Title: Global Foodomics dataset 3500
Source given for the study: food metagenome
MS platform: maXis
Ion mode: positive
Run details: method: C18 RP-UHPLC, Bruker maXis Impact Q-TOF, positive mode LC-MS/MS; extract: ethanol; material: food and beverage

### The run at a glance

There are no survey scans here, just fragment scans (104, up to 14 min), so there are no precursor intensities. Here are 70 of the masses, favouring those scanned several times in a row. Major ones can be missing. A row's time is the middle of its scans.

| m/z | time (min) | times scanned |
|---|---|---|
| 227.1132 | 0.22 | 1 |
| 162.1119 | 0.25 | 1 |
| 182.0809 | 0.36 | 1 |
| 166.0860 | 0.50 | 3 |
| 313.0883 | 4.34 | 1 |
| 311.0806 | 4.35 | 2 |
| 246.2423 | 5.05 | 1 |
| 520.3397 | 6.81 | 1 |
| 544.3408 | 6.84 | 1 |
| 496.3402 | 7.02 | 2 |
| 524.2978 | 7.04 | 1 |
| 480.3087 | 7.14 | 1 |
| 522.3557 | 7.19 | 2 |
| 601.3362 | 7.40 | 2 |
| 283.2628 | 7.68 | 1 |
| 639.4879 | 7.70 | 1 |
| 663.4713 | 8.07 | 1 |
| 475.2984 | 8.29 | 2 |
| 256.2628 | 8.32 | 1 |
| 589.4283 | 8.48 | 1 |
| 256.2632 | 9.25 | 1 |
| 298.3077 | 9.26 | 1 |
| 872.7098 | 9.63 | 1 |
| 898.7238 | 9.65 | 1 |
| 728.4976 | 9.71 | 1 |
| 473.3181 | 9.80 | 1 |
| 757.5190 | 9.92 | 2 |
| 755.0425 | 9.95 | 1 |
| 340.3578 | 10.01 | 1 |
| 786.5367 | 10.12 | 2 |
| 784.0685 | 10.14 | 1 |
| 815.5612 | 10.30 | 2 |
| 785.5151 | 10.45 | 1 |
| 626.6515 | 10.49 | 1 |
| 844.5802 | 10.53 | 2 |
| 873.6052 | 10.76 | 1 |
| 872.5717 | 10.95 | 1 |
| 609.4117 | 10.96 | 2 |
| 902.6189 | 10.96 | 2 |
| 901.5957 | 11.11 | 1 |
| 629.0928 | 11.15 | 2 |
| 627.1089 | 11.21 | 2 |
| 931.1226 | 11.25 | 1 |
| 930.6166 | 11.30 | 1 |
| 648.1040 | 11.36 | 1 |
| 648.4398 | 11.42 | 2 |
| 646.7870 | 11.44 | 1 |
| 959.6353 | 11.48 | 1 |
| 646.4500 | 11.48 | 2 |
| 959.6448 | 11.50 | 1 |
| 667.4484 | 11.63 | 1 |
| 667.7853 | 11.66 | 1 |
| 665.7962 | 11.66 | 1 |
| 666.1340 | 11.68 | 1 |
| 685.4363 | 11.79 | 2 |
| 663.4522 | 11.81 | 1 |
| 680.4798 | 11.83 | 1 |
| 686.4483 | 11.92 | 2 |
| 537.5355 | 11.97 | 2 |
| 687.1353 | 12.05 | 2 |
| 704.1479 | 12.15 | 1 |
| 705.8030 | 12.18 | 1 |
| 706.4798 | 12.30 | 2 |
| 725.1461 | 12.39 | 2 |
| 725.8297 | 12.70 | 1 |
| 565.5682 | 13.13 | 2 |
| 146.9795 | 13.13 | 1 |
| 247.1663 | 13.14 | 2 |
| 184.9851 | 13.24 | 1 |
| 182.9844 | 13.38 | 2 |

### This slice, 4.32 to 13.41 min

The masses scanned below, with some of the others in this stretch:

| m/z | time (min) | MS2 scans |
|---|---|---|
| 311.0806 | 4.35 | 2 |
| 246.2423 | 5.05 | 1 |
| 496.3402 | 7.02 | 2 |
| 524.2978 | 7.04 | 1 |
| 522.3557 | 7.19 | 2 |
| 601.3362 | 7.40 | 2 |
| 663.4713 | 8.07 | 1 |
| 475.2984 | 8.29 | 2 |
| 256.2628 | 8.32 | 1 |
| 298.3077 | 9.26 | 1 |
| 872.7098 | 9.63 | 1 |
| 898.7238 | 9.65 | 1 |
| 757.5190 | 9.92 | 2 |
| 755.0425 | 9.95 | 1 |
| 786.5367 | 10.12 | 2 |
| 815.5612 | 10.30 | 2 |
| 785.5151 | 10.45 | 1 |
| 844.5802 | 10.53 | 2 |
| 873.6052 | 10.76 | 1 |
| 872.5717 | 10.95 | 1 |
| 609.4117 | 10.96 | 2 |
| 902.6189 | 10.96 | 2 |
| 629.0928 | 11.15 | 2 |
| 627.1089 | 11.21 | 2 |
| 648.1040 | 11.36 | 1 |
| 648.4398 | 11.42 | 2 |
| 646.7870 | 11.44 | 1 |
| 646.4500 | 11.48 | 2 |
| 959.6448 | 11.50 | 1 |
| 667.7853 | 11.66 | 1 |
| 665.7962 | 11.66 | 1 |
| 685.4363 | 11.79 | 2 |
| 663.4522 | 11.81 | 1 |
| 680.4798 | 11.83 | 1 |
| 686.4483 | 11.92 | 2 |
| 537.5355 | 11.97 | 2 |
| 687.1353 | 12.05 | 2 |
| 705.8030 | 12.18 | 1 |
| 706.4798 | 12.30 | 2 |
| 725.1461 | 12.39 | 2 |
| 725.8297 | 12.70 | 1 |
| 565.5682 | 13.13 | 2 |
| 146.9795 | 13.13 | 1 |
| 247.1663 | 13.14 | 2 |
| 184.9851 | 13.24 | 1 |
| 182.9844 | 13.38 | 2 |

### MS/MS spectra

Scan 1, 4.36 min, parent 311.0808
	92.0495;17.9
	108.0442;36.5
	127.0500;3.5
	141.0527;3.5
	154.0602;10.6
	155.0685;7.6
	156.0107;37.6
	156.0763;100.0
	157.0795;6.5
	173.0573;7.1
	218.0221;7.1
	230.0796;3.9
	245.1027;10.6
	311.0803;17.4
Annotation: Likely Sulfadimethoxine, COc1cc(NS(=O)(=O)c2ccc(N)cc2)nc(OC)n1 (C12H14N4O4S, [M+H]+). (p = 0.79). Likely class: Benzene and substituted derivatives.
Structure candidates for C12H14N4O4S [M+H]+, most likely first:
Sulfadimethoxine, COc1cc(NS(=O)(=O)c2ccc(N)cc2)nc(OC)n1, p=79%
sulphamoprine, COc1cc(OC)nc(NS(=O)(=O)c2ccc(N)cc2)n1, p=9%
Sulfadoxine, COc1ncnc(NS(=O)(=O)c2ccc(N)cc2)c1OC, p=5%
none of these, p=7%
Assigned peaks:
311.0803 = C12H15N4O4S+ (precursor)
245.1027 = C12H13N4O2+
218.0221 = C6H8N3O4S+
156.0763 = C6H10N3O2+
156.0107 = C6H6NO2S+
154.0602 = C6H8N3O2+
108.0442 = C6H6NO+
92.0495 = C6H6N+

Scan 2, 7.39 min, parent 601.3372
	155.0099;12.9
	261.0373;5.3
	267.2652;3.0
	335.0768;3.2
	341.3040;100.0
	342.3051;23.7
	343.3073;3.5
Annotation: Likely the lipid LPI 18:0 (C27H53O12P, [M+H]+). (p = 0.78).
Assigned peaks:
341.3040 = C21H41O3+
155.0099 = C3H8O5P+

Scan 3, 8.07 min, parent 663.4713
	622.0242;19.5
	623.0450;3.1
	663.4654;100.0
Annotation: Ion formula probably C33H68NaO11+. Another ion of the same compound would help confirm this.

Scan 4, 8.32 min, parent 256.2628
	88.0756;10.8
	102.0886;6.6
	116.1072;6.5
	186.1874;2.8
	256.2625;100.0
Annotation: [M+H]+ of C16H33NO; a weak lead is amylamine-C11:0, CCCCCCCCCCC(=O)NCCCCC or something close to it. (p = 0.53).
Structure candidates for C16H33NO [M+H]+, most likely first:
amylamine-C11:0, CCCCCCCCCCC(=O)NCCCCC, p=24%
Palmitamide, CCCCCCCCCCCCCCCC(N)=O, p=11%
N-tetradecylacetamide, CCCCCCCCCCCCCCNC(C)=O, p=6%
N-dodecylbutanamide, CCCCCCCCCCCCNC(=O)CCC, p=3%
none of these, p=56%
Assigned peaks:
256.2625 = C16H34NO+ (precursor)
116.1072 = C6H14NO+
88.0756 = C4H10NO+

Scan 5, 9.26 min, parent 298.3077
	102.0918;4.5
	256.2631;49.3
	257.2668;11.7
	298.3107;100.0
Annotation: Likely formula C19H39NO ([M+H]+, ion C19H40NO+). (p = 0.99).
Structure candidates for C19H39NO [M+H]+, most likely first:
Hexadecanoic acid propylamide, CCCCCCCCCCCCCCCC(=O)NCCC, p=15%
Palmitoylisopropylamide, CCCCCCCCCCCCCCCC(=O)NC(C)C, p=9%
none of these, p=76%
Assigned peaks:
298.3107 = C19H40NO+ (precursor)
256.2631 = C16H34NO+
102.0918 = C5H12NO+

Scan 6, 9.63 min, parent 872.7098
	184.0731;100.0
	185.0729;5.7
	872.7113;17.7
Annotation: Likely the lipid PC 42:1 (C50H98NO8P, [M+H]+). (p = 0.88).
Assigned peaks:
872.7113 = C50H99NO8P+ (precursor)
184.0731 = C5H15NO4P+

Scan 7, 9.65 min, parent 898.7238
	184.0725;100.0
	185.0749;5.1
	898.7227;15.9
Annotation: Likely the lipid PC 44:2 (C52H100NO8P, [M+H]+). (p = 0.89).
Assigned peaks:
898.7227 = C52H101NO8P+ (precursor)
184.0725 = C5H15NO4P+

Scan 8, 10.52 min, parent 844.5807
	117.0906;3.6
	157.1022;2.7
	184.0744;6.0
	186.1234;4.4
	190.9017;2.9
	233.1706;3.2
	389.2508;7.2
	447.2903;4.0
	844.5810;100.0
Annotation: Ion formula probably C47H84NNaO8P+. Another ion of the same compound would help confirm this. (p = 0.77).
Assigned peaks:
844.5810 = C47H84NNaO8P+ (precursor)
186.1234 = C11H17NNa+
157.1022 = C12H13+
117.0906 = C6H13O2+

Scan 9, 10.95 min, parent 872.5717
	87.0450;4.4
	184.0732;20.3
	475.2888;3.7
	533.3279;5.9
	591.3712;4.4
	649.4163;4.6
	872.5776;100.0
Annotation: Ion formula probably C50H83NO9P+. Another ion of the same compound would help confirm this. (p = 0.60).
Assigned peaks:
872.5776 = C50H83NO9P+ (precursor)
591.3712 = C37H51O6+
184.0732 = C5H15NO4P+
87.0450 = C4H7O2+

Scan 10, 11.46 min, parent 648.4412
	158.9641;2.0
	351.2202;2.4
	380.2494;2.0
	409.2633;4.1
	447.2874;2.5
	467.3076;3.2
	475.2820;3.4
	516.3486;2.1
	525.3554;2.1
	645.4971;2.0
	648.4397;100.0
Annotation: Ion formula probably C39H63NNaO3S+. A better scan would help confirm this. (p = 0.69).
Assigned peaks:
648.4397 = C39H63NNaO3S+ (precursor)
525.3554 = C37H49S+

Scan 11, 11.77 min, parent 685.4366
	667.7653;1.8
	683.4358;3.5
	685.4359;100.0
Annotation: The ion is C42H63NaO4P+. Another ion of the same compound would help confirm this.

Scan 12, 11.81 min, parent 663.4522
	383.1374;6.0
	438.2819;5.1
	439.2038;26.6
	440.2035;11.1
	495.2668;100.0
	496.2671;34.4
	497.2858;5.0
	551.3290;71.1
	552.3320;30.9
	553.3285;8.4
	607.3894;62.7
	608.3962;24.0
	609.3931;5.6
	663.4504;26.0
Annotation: Putatively Tris(2,4-di-tert-butylphenyl)phosphate (C42H63O4P, [M+H]+): CC(C)(C)c1ccc(OP(=O)(Oc2ccc(C(C)(C)C)cc2C(C)(C)C)Oc2ccc(C(C)(C)C)cc2C(C)(C)C)c(C(C)(C)C)c1.
Assigned peaks:
663.4504 = C42H64O4P+ (precursor)
607.3894 = C38H56O4P+
551.3290 = C34H48O4P+
495.2668 = C30H40O4P+
439.2038 = C26H32O4P+
383.1374 = C22H24O4P+

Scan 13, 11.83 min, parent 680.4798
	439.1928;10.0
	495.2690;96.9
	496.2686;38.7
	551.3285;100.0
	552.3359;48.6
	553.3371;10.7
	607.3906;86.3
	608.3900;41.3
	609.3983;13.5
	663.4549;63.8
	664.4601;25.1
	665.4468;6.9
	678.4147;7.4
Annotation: Elutes with scan 12, and the two masses fit one molecule, C42H63O4P, as [M+H]+ there and [M+NH4]+ here. So this ion is probably C42H67NO4P+.
Assigned peaks:
663.4549 = C42H64O4P+
608.3900 = C37H55NO4P+
607.3906 = C38H56O4P+
551.3285 = C34H48O4P+
495.2690 = C30H40O4P+

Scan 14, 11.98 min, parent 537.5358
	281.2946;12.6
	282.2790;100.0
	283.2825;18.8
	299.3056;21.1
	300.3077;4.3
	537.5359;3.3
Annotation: [M+H]+ of C34H68N2O2; a weak lead is N-[2-(hexadecanoylamino)ethyl]hexadecanamide, CCCCCCCCCCCCCCCC(=O)NCCNC(=O)CCCCCCCCCCCCCCC or something close to it. (p = 0.68). Likely class: Fatty Acyls.
Assigned peaks:
537.5359 = C34H69N2O2+ (precursor)
299.3056 = C18H39N2O+
282.2790 = C18H36NO+
281.2946 = C18H37N2+

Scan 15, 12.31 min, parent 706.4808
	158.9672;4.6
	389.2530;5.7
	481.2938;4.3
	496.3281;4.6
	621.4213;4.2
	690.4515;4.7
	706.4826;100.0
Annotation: Ion formula probably C40H69NO7P+. A better scan would help confirm this. (p = 0.71).
Assigned peaks:
706.4826 = C40H69NO7P+ (precursor)
690.4515 = C39H65NO7P+
621.4213 = C36H62O6P+
158.9672 = CH4O7P+

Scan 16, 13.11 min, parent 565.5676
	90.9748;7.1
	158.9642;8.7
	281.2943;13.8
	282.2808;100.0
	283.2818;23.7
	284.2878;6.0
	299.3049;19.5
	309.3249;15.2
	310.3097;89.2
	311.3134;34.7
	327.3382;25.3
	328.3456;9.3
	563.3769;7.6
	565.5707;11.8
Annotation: [M+H]+ of C36H72N2O2; a weak lead is N-[2-(hexadecanoylamino)ethyl]octadecanamide, CCCCCCCCCCCCCCCCCC(=O)NCCNC(=O)CCCCCCCCCCCCCCC or something close to it. (p = 0.55).
Assigned peaks:
565.5707 = C36H73N2O2+ (precursor)
327.3382 = C20H43N2O+
310.3097 = C20H40NO+
309.3249 = C20H41N2+
299.3049 = C18H39N2O+
282.2808 = C18H36NO+
281.2943 = C18H37N2+

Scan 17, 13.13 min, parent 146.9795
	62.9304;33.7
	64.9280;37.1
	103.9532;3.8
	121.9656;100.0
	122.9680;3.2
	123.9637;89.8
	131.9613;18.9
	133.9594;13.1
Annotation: Likely inorganic or metal-containing ion. (p = 0.80)

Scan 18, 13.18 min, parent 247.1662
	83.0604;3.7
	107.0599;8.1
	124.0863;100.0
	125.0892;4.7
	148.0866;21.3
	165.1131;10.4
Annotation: Ion formula probably C12H19N6+. (p = 0.74).
Assigned peaks:
165.1131 = C8H13N4+
148.0866 = C8H10N3+
124.0863 = C6H10N3+
107.0599 = C6H7N2+

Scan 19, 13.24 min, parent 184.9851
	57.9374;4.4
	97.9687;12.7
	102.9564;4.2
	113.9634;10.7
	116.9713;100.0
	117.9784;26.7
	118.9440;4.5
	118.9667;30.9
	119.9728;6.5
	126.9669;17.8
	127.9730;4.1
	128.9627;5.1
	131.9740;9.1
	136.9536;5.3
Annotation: Likely inorganic or metal-containing ion. (p = 0.80)

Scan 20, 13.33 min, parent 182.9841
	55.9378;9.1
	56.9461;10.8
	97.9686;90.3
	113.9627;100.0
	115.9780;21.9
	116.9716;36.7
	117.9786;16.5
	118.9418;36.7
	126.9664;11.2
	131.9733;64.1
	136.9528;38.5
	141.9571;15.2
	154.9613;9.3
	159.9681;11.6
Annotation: Likely inorganic or metal-containing ion. (p = 0.80)

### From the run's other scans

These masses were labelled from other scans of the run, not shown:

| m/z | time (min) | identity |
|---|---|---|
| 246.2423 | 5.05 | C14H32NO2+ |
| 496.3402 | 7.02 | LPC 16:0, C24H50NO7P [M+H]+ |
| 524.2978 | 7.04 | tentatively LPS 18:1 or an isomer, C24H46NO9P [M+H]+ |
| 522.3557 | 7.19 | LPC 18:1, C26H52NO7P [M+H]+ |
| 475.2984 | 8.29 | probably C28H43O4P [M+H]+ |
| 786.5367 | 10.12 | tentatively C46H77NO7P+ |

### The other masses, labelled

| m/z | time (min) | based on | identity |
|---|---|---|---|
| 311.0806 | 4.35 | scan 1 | likely Sulfadimethoxine, C12H14N4O4S [M+H]+, often an added standard |
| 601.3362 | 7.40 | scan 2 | likely LPI 18:0, C27H53O12P [M+H]+ |
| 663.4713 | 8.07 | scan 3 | tentatively C33H68NaO11+ |
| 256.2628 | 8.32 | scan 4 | tentatively amylamine-C11:0 or an isomer, C16H33NO [M+H]+ |
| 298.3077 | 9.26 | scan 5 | probably C19H39NO [M+H]+ |
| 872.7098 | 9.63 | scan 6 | likely PC 42:1, C50H98NO8P [M+H]+ |
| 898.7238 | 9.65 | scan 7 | likely PC 44:2, C52H100NO8P [M+H]+ |
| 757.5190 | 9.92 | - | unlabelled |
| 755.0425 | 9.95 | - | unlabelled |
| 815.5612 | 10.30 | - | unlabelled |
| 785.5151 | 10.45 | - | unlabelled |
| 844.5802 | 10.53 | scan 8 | tentatively C47H84NNaO8P+ |
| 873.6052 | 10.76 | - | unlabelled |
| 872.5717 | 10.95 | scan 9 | tentatively C50H83NO9P+ |
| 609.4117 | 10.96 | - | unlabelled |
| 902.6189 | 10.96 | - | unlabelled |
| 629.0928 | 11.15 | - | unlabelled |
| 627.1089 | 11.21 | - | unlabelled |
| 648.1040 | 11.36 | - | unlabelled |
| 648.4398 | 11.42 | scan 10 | tentatively C39H63NNaO3S+ |
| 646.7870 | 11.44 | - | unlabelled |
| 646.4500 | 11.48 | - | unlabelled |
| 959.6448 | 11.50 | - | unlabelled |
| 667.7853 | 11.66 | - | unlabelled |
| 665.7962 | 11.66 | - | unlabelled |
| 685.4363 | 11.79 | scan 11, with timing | probably [M+Na]+ of the molecule that gives 663.4522 (putatively Tris(2,4-di-tert-butylphenyl)phosphate), usually a lab contaminant |
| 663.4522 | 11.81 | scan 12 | putatively Tris(2,4-di-tert-butylphenyl)phosphate, C42H63O4P [M+H]+, usually a lab contaminant |
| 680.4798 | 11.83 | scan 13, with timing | probably [M+NH4]+ of the molecule that gives 663.4522 (putatively Tris(2,4-di-tert-butylphenyl)phosphate), usually a lab contaminant |
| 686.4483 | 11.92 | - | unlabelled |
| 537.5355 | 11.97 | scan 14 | tentatively N-[2-(hexadecanoylamino)ethyl]hexadecanamide or an isomer, C34H68N2O2 [M+H]+, usually a lab contaminant |
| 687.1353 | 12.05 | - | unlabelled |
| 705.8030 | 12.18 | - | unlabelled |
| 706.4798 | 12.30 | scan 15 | tentatively C40H69NO7P+ |
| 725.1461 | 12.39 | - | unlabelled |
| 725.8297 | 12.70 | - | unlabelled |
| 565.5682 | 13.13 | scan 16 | tentatively N-[2-(hexadecanoylamino)ethyl]octadecanamide or an isomer, C36H72N2O2 [M+H]+, usually a lab contaminant |
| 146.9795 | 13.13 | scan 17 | probably an inorganic or metal-containing ion |
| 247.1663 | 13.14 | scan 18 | tentatively C12H19N6+ |
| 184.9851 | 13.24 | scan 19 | probably an inorganic or metal-containing ion |
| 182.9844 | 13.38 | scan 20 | probably an inorganic or metal-containing ion |

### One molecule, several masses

- At 11.81 min, 3 masses probably come from one molecule, putatively Tris(2,4-di-tert-butylphenyl)phosphate (C42H63O4P), usually a lab contaminant: 663.4522 [M+H]+, 685.4363 [M+Na]+ and 680.4798 [M+NH4]+.